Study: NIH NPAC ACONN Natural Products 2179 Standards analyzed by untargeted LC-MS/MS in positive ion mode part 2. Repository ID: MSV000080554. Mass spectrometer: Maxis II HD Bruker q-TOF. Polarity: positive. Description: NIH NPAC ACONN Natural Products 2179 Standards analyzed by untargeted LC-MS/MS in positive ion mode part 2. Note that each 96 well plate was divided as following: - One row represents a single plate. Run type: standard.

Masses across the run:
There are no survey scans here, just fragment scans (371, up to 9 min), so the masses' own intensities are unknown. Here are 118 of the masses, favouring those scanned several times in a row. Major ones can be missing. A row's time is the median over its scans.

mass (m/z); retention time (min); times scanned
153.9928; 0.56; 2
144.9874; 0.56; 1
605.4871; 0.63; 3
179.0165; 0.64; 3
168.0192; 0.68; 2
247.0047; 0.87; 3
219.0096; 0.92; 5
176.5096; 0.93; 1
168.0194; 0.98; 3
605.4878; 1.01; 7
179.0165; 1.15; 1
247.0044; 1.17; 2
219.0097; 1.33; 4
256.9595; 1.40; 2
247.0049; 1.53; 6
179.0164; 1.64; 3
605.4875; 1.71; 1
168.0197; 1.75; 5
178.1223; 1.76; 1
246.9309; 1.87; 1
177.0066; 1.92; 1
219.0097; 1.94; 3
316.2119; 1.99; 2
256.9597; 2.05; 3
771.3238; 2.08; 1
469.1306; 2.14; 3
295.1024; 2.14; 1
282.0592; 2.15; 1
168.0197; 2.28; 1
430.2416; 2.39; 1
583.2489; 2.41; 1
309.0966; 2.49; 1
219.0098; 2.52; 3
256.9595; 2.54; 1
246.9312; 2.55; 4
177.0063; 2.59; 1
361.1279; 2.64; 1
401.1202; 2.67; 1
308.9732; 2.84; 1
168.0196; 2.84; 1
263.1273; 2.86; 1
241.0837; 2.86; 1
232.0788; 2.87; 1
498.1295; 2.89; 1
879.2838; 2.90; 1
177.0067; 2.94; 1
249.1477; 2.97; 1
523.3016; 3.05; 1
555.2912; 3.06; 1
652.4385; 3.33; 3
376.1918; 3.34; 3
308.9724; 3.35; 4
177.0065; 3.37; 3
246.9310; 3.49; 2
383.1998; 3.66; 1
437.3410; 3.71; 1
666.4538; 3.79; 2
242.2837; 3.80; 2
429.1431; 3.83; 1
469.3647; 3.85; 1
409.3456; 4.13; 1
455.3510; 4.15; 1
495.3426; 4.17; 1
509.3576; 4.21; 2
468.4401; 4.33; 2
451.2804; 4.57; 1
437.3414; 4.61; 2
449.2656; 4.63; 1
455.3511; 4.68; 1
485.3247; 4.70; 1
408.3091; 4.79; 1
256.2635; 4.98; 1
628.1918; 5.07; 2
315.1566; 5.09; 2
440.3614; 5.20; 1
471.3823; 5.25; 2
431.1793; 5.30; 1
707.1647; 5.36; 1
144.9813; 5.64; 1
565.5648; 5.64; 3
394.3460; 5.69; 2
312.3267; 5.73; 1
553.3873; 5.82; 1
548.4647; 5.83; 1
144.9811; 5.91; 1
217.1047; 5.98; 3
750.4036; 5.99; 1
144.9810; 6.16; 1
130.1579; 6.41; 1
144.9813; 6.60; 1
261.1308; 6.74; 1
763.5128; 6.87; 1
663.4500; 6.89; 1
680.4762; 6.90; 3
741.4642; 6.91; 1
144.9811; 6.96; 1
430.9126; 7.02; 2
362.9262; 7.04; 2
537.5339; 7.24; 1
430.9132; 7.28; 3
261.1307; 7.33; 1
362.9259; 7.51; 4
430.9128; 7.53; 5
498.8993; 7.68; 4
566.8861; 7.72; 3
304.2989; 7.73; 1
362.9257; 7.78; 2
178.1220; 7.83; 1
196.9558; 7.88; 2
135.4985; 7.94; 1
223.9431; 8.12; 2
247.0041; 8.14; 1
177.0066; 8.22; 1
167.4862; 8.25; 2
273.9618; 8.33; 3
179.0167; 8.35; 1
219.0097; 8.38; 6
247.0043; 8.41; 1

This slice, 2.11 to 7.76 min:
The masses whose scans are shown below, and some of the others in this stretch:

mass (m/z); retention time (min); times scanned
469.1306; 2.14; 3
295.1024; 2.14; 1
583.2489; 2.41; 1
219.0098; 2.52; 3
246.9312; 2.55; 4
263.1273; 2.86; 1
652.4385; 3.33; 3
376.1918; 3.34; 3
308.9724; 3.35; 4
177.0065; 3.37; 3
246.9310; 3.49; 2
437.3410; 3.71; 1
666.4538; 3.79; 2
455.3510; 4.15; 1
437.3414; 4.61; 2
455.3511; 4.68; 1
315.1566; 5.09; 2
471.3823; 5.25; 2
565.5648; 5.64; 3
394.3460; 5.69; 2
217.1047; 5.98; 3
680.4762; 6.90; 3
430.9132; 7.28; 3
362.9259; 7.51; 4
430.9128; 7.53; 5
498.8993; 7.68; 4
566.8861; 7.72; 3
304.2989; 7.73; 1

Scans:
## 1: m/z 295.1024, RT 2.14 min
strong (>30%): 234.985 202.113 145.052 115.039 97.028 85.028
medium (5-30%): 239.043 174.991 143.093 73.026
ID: The ion is C11H19O9+.

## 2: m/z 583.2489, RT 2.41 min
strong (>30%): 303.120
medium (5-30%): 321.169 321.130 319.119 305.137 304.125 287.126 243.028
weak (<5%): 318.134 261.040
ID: The ion is C30H40NaO10+.

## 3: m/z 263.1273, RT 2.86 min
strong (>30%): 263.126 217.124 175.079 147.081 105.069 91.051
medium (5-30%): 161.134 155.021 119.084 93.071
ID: The ion is C15H19O4+.

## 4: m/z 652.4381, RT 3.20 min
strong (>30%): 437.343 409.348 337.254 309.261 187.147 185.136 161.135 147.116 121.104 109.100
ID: The ion is C36H62NO9+.

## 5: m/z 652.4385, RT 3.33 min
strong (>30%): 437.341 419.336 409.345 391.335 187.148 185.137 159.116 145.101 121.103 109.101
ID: The ion is C36H62NO9+.

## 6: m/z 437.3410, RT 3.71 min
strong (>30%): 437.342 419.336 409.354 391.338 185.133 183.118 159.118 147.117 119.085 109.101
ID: The ion is C30H45O2+.

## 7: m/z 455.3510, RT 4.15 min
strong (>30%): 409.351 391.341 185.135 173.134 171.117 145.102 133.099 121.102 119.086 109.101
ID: The ion is C30H47O3+.
Ranked candidates for C30H46O3 [M+H]+:
- C=C(CCC(OC=O)C1CCC2C3=CCC4C(C)(CCC(O)C4(C)C)C3=CCC21C)C(C)C: 0.05
- Betulonic acid, C=C(C)C1CCC2(C(=O)O)CCC3(C)C(CCC4C5(C)CCC(=O)C(C)(C)C5CCC43C)C12: 0.04
- CC(C)=CCCC(C)C1CCC23C(=O)OC4(CCC12C)C3=CCC1C(C)(C)C(O)CCC14C: 0.04
- something else: 0.87

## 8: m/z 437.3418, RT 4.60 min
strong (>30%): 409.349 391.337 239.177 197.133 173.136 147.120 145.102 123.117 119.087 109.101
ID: The ion is C30H45O2+.

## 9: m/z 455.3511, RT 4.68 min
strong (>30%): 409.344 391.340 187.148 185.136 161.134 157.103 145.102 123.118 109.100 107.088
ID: The ion is C30H47O3+.

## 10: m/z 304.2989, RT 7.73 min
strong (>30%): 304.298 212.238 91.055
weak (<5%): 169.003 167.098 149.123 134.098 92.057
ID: [M]+ of C21H38N: Benzododecinium, CCCCCCCCCCCC[N+](C)(C)Cc1ccccc1, or an isomer much like it. Likely class: Benzene and substituted derivatives.
Ranked candidates for C21H38N [M]+:
- Benzododecinium, CCCCCCCCCCCC[N+](C)(C)Cc1ccccc1: 0.48
- something else: 0.52

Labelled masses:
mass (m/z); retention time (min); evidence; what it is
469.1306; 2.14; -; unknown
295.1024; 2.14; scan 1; C11H19O9+
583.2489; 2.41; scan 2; C30H40NaO10+
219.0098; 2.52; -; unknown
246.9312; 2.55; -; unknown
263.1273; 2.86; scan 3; C15H19O4+
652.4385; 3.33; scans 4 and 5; C36H62NO9+
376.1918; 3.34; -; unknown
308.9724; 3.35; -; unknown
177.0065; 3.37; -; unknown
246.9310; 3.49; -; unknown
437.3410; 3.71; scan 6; C30H45O2+
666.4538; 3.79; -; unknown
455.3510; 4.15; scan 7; C30H47O3+
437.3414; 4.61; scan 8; C30H45O2+
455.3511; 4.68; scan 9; C30H47O3+
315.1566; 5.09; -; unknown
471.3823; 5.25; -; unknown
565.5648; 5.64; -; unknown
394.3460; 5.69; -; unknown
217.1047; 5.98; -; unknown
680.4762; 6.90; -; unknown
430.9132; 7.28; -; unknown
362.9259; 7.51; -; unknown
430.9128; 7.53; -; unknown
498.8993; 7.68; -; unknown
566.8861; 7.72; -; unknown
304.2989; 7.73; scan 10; Benzododecinium or an isomer, C21H38N [M]+, usually a lab contaminant